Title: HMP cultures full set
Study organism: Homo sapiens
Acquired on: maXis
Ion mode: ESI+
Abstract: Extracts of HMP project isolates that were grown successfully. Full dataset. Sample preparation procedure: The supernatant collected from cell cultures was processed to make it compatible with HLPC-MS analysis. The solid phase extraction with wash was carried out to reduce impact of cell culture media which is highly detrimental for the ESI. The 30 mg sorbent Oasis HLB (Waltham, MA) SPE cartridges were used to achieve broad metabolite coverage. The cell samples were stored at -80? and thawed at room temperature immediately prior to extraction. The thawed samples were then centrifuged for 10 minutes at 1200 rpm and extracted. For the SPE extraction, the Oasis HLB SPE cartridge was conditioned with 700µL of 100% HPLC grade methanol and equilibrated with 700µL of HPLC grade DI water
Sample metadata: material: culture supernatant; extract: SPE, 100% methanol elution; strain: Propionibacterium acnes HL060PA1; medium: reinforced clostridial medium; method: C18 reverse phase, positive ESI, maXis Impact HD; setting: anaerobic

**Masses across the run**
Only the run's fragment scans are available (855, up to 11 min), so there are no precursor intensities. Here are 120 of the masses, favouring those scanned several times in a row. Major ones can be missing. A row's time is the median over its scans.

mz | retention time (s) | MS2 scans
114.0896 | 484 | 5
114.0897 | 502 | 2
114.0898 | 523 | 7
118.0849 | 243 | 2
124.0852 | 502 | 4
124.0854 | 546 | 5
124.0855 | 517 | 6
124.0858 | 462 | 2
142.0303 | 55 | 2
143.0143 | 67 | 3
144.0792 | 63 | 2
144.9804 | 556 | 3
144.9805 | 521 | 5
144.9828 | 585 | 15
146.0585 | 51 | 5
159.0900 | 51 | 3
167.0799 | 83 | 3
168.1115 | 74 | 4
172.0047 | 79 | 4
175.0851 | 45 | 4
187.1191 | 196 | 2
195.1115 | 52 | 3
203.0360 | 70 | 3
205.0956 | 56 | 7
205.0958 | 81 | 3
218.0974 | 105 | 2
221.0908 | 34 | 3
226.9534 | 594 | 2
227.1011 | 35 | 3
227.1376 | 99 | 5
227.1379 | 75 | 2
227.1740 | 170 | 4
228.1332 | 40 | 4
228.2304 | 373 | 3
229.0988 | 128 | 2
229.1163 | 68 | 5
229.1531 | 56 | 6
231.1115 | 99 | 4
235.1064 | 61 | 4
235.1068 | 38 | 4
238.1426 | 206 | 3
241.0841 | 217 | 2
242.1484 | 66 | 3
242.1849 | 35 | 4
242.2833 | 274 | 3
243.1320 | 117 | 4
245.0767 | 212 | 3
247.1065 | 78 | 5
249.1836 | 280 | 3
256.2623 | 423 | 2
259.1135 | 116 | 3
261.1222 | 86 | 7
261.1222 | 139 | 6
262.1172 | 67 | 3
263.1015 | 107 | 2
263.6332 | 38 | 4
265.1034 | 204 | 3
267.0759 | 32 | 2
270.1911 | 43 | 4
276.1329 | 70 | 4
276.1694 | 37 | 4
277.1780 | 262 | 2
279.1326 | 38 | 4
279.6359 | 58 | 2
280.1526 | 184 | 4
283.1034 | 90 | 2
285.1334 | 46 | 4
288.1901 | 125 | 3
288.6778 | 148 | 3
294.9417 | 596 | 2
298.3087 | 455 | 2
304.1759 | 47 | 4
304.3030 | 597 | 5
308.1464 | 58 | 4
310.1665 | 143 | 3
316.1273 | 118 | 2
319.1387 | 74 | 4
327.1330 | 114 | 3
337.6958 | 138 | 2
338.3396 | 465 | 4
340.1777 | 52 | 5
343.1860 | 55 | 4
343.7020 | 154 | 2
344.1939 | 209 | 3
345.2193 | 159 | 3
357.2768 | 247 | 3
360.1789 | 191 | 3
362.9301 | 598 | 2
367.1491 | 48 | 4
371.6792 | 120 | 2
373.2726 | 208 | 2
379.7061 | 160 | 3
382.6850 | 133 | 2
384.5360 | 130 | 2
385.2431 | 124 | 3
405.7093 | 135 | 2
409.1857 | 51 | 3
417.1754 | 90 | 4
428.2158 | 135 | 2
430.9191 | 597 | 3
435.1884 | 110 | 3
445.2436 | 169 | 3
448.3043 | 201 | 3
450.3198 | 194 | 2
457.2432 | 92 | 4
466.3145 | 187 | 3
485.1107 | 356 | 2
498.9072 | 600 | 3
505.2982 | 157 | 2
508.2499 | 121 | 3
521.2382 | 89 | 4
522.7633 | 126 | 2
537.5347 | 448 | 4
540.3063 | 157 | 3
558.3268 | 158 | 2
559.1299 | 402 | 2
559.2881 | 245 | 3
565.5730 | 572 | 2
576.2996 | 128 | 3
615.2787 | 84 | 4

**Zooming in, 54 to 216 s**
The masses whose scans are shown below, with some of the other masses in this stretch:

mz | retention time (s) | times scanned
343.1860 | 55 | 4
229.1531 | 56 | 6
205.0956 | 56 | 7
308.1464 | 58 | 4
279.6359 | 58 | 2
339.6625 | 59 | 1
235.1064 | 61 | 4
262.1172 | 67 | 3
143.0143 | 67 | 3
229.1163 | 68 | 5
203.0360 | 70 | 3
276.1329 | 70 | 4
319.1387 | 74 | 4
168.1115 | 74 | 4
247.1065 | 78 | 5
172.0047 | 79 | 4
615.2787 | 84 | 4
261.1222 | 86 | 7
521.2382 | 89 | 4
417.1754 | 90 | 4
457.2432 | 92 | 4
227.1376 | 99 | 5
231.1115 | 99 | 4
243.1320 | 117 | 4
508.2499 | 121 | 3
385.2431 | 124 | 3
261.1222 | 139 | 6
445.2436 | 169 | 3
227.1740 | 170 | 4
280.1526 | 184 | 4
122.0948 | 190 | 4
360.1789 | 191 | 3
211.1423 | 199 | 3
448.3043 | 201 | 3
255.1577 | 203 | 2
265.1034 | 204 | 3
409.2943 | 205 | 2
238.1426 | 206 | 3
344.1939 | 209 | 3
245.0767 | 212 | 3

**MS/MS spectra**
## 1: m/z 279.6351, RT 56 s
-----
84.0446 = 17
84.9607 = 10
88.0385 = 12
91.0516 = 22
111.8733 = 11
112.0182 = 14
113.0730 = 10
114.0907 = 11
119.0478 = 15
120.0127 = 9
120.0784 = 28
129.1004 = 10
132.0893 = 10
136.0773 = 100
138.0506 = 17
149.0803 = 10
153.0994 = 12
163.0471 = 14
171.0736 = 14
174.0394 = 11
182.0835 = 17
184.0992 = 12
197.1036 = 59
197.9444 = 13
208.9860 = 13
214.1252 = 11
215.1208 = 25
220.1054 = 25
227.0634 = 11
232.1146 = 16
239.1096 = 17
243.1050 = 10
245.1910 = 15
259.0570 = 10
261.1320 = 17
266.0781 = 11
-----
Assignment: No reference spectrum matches. No formula scored well.

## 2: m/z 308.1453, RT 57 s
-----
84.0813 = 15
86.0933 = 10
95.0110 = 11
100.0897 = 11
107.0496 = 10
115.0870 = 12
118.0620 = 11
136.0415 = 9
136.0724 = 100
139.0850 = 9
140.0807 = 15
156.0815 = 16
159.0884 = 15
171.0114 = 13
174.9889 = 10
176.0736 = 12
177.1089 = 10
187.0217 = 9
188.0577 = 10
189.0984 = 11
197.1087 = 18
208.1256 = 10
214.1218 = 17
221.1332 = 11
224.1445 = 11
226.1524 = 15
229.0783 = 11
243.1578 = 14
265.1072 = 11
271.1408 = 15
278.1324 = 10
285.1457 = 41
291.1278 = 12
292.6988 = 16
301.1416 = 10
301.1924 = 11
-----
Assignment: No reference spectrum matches. No formula scored well. Low-mass fragments fit 156.0815 C11H10N+, 115.0870 C5H11N2O+, 107.0496 C7H7O+, 84.0813 C5H10N+.

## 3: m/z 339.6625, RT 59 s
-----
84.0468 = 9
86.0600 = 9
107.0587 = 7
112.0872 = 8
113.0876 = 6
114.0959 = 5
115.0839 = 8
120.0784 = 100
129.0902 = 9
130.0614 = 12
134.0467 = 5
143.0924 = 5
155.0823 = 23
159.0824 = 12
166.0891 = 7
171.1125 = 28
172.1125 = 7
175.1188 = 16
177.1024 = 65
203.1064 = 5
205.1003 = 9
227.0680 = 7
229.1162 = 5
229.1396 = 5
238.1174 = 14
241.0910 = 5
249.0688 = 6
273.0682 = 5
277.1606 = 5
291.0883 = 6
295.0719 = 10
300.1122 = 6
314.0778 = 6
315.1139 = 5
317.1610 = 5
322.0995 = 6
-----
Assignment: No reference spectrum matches. No formula scored well. Low-mass fragments fit 86.0600 C4H8NO+.

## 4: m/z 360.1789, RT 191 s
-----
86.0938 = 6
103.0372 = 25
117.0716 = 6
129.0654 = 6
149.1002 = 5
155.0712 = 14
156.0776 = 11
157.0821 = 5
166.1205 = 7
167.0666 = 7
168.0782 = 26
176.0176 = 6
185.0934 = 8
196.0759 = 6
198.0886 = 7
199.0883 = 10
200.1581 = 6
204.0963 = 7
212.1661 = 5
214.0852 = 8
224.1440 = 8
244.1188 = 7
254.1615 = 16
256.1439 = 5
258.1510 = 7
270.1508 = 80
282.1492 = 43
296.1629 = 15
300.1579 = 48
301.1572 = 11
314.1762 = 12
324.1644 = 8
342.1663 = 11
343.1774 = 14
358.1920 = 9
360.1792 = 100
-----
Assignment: Ion formula probably C20H26NO5+. This scan alone may not settle the call.

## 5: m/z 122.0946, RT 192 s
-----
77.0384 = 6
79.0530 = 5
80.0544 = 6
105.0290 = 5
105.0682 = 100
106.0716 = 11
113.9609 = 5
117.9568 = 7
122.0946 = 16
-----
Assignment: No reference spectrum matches. No formula scored well. Mass differences fit NH3 to 105.0682. Low-mass fragments fit 77.0384 C6H5+.

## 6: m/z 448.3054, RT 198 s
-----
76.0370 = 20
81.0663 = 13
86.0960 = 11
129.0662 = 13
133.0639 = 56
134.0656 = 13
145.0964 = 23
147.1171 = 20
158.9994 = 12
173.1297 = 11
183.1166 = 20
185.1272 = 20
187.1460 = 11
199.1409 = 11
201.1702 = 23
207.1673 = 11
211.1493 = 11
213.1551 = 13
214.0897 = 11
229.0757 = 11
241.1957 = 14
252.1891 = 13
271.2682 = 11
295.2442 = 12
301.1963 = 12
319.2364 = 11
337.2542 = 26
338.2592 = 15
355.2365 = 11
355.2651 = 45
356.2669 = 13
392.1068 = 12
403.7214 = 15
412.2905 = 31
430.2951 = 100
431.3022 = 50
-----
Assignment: Ion C26H42NO5+, likely [M+H]+ of C26H41NO5; structure open.

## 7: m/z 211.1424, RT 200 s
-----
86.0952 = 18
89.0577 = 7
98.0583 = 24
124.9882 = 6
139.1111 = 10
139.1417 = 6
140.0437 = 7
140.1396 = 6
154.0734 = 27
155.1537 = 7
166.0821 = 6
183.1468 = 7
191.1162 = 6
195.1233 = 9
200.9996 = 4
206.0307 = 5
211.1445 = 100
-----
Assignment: Ion formula C11H19N2O2+; adduct and structure open. This scan alone may not settle the call.

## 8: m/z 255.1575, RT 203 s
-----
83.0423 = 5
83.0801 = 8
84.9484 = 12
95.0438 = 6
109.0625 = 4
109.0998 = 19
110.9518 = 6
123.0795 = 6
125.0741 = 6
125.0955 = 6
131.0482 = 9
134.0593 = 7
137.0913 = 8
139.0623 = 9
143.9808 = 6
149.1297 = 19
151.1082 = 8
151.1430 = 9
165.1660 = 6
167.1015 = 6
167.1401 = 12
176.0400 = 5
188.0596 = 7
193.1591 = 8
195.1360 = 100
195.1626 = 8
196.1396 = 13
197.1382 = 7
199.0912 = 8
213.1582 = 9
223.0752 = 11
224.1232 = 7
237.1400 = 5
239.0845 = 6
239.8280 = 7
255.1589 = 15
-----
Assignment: Ion formula probably C12H24NaO4+.
Assigned peaks:
109.0625 C5H10NaO+
109.0998 C8H13+
123.0795 C8H11O+
125.0955 C8H13O+
151.1082 C8H16NaO+
167.1401 C9H20NaO+ loss of C3H4O3
195.1360 C10H20NaO2+ loss of C2H4O2
255.1589 C12H24NaO4+ (precursor)

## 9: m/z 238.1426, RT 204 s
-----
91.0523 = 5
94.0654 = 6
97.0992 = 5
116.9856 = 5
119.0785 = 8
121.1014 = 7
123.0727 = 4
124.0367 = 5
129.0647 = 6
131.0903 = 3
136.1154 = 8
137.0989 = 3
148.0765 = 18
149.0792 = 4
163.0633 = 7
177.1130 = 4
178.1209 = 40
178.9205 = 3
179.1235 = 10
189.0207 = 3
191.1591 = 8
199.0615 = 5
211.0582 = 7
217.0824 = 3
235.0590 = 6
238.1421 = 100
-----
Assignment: Ion C13H20NO3+, likely [M+H]+ of C13H19NO3; structure open. This scan alone may not settle the call.
Assigned peaks:
94.0654 C6H8N+
121.1014 C9H13+
148.0765 C9H10NO+ loss of C4H10O2
163.0633 C9H9NO2+•
178.1209 C11H16NO+ loss of C2H4O2
238.1421 C13H20NO3+ (precursor)

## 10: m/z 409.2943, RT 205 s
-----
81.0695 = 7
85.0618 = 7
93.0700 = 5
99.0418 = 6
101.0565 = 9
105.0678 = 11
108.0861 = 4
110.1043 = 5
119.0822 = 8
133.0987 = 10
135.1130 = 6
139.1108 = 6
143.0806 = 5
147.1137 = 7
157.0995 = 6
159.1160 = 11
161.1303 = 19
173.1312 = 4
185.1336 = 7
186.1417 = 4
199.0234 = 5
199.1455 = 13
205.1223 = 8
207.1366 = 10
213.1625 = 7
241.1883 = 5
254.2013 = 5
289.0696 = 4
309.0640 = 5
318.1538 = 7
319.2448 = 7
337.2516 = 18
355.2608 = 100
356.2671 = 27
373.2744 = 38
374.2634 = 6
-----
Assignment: Likely Muricholic acid, CC(CCC(=O)O)C1CCC2C3C(O)C(O)C4CC(O)CCC4(C)C3CCC12C or a close isomer (C24H40O5, [M+H]+). Class: Steroids and steroid derivatives.
Possible structures for C24H40O5 [M+H]+ (probability):
Muricholic acid, CC(CCC(=O)O)C1CCC2C3C(O)C(O)C4CC(O)CCC4(C)C3CCC12C: 43%
3beta,5alpha,6beta-Trihydroxycholan-24-oic Acid, CC(CCC(=O)O)C1CCC2C3CC(O)C4(O)CC(O)CCC4(C)C3CCC12C: 6%
3alpha,11beta,12beta-Trihydroxy-5beta-cholan-24-oic Acid, CC(CCC(=O)O)C1CCC2C3CCC4CC(O)CCC4(C)C3C(O)C(O)C12C: 6%
CC(CCC(=O)O)C1CCC2C3C(O)CC4CC(O)CCC4(C)C3C(O)CC12C: 5%
Cygnocholic acid, CC(CCC(=O)O)C1CC(O)C2C3C(O)CC4CC(O)CCC4(C)C3CCC12C: 5%
not listed: 35%
Assigned peaks:
81.0695 C6H9+
93.0700 C7H9+
139.1108 C9H15O+
157.0995 C12H13+
159.1160 C12H15+
173.1312 C13H17+
205.1223 C13H17O2+
207.1366 C13H19O2+
213.1625 C16H21+
319.2448 C17H35O5+ loss of C7H6
337.2516 C24H33O+
355.2608 C24H35O2+ loss of 3 H2O
373.2744 C24H37O3+ loss of 2 H2O

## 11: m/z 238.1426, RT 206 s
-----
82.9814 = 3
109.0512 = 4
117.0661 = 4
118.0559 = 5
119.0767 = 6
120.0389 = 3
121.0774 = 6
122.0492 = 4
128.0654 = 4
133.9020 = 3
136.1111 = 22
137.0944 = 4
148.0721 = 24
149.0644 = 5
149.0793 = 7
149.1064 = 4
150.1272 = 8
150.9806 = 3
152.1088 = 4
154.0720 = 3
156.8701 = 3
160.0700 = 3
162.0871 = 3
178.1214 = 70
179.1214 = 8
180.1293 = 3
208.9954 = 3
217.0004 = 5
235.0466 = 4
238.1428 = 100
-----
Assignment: Ion C13H20NO3+, likely [M+H]+ of C13H19NO3; structure open. This scan alone may not settle the call.
Assigned peaks:
136.1111 C9H14N+
137.0944 C9H13O+
150.1272 C10H16N+ loss of C3H4O3
178.1214 C11H16NO+ loss of C2H4O2
238.1428 C13H20NO3+ (precursor)

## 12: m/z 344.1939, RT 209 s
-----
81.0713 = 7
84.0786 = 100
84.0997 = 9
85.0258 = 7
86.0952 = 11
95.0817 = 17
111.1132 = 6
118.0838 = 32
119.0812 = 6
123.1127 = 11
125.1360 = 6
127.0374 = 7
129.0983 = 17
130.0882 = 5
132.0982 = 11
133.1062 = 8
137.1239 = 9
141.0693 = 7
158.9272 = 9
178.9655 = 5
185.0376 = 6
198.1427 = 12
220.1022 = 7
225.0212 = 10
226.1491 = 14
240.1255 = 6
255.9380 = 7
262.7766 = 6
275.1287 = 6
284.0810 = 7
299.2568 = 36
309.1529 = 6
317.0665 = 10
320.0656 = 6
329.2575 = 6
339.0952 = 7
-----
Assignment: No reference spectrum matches. No formula scored well. Low-mass fragments fit 141.0693 C11H9+, 86.0952 C5H12N+.

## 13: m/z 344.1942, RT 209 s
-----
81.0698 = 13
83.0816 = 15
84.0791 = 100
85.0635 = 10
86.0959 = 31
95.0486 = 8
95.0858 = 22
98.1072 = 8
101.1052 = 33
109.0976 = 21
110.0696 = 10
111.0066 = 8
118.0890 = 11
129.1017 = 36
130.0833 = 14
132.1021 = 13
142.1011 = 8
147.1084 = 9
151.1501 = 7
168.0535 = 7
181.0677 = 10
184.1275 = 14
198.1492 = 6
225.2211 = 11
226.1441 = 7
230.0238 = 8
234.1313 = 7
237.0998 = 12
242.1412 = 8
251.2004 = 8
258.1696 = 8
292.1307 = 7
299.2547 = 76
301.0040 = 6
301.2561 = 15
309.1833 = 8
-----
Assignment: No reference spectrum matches. No formula scored well. Low-mass fragments fit 132.1021 C6H14NO2+, 95.0858 C7H11+, 86.0959 C5H12N+, 81.0698 C6H9+.

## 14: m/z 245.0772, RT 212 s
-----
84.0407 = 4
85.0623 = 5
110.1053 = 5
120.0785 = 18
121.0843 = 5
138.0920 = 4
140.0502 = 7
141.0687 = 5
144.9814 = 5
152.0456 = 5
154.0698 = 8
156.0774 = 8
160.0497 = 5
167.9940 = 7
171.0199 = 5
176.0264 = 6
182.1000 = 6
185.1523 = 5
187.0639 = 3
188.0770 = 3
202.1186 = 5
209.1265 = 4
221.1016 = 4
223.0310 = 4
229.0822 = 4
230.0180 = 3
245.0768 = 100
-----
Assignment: Ion formula probably C12H14NaO4+. This scan alone may not settle the call.

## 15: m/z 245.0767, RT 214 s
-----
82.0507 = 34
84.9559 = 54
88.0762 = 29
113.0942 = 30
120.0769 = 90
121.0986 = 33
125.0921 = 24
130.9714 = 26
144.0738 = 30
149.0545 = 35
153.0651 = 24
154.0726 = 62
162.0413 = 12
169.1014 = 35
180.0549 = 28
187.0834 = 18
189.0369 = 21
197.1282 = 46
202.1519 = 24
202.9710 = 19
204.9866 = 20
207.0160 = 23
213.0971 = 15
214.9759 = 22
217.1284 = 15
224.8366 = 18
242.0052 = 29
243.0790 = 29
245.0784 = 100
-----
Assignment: Ion formula probably C12H14NaO4+. This scan alone may not settle the call. Much of the strong signal is not assigned to this ion.

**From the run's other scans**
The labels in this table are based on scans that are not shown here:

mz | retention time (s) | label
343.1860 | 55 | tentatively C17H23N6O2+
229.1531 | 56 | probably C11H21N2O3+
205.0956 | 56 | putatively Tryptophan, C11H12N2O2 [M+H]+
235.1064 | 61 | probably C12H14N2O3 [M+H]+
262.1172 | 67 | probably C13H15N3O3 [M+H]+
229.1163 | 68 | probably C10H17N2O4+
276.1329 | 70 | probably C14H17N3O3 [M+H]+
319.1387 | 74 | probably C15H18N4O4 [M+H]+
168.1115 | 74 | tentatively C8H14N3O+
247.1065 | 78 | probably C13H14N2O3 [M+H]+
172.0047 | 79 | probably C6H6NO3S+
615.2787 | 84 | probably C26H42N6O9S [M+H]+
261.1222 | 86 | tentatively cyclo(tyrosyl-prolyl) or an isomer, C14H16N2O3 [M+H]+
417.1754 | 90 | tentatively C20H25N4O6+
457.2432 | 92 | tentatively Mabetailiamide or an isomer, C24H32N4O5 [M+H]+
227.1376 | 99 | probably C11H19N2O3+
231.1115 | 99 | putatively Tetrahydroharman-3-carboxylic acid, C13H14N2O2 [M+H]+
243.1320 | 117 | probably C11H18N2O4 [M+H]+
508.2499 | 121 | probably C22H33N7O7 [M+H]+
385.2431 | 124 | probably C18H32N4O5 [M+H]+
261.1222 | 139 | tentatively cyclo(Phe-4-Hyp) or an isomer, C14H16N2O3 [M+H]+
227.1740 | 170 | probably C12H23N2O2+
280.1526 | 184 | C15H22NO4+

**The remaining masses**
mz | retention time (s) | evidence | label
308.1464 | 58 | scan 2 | unlabelled
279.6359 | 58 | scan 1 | unlabelled
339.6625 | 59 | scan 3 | unlabelled
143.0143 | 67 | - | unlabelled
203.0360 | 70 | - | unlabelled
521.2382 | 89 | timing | probably [2M+H]+ of the molecule that gives 261.1222 (tentatively cyclo(tyrosyl-prolyl) or an isomer)
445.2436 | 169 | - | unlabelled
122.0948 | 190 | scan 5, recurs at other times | unlabelled (perhaps background, or a peak's tail)
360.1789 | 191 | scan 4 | tentatively C20H26NO5+
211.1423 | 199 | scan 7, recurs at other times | probably C11H19N2O2+ (perhaps background, or a peak's tail)
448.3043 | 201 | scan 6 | probably C26H41NO5 [M+H]+
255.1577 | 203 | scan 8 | tentatively C12H24NaO4+
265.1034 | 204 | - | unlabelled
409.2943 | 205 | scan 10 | likely Muricholic acid or an isomer, C24H40O5 [M+H]+
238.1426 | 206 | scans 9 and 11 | probably C13H19NO3 [M+H]+
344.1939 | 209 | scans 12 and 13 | unlabelled
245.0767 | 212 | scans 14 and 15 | tentatively C12H14NaO4+

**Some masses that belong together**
- At 86 s, 2 masses probably come from one molecule, tentatively cyclo(tyrosyl-prolyl) or an isomer (C14H16N2O3): 261.1222 [M+H]+ and 521.2382 [2M+H]+.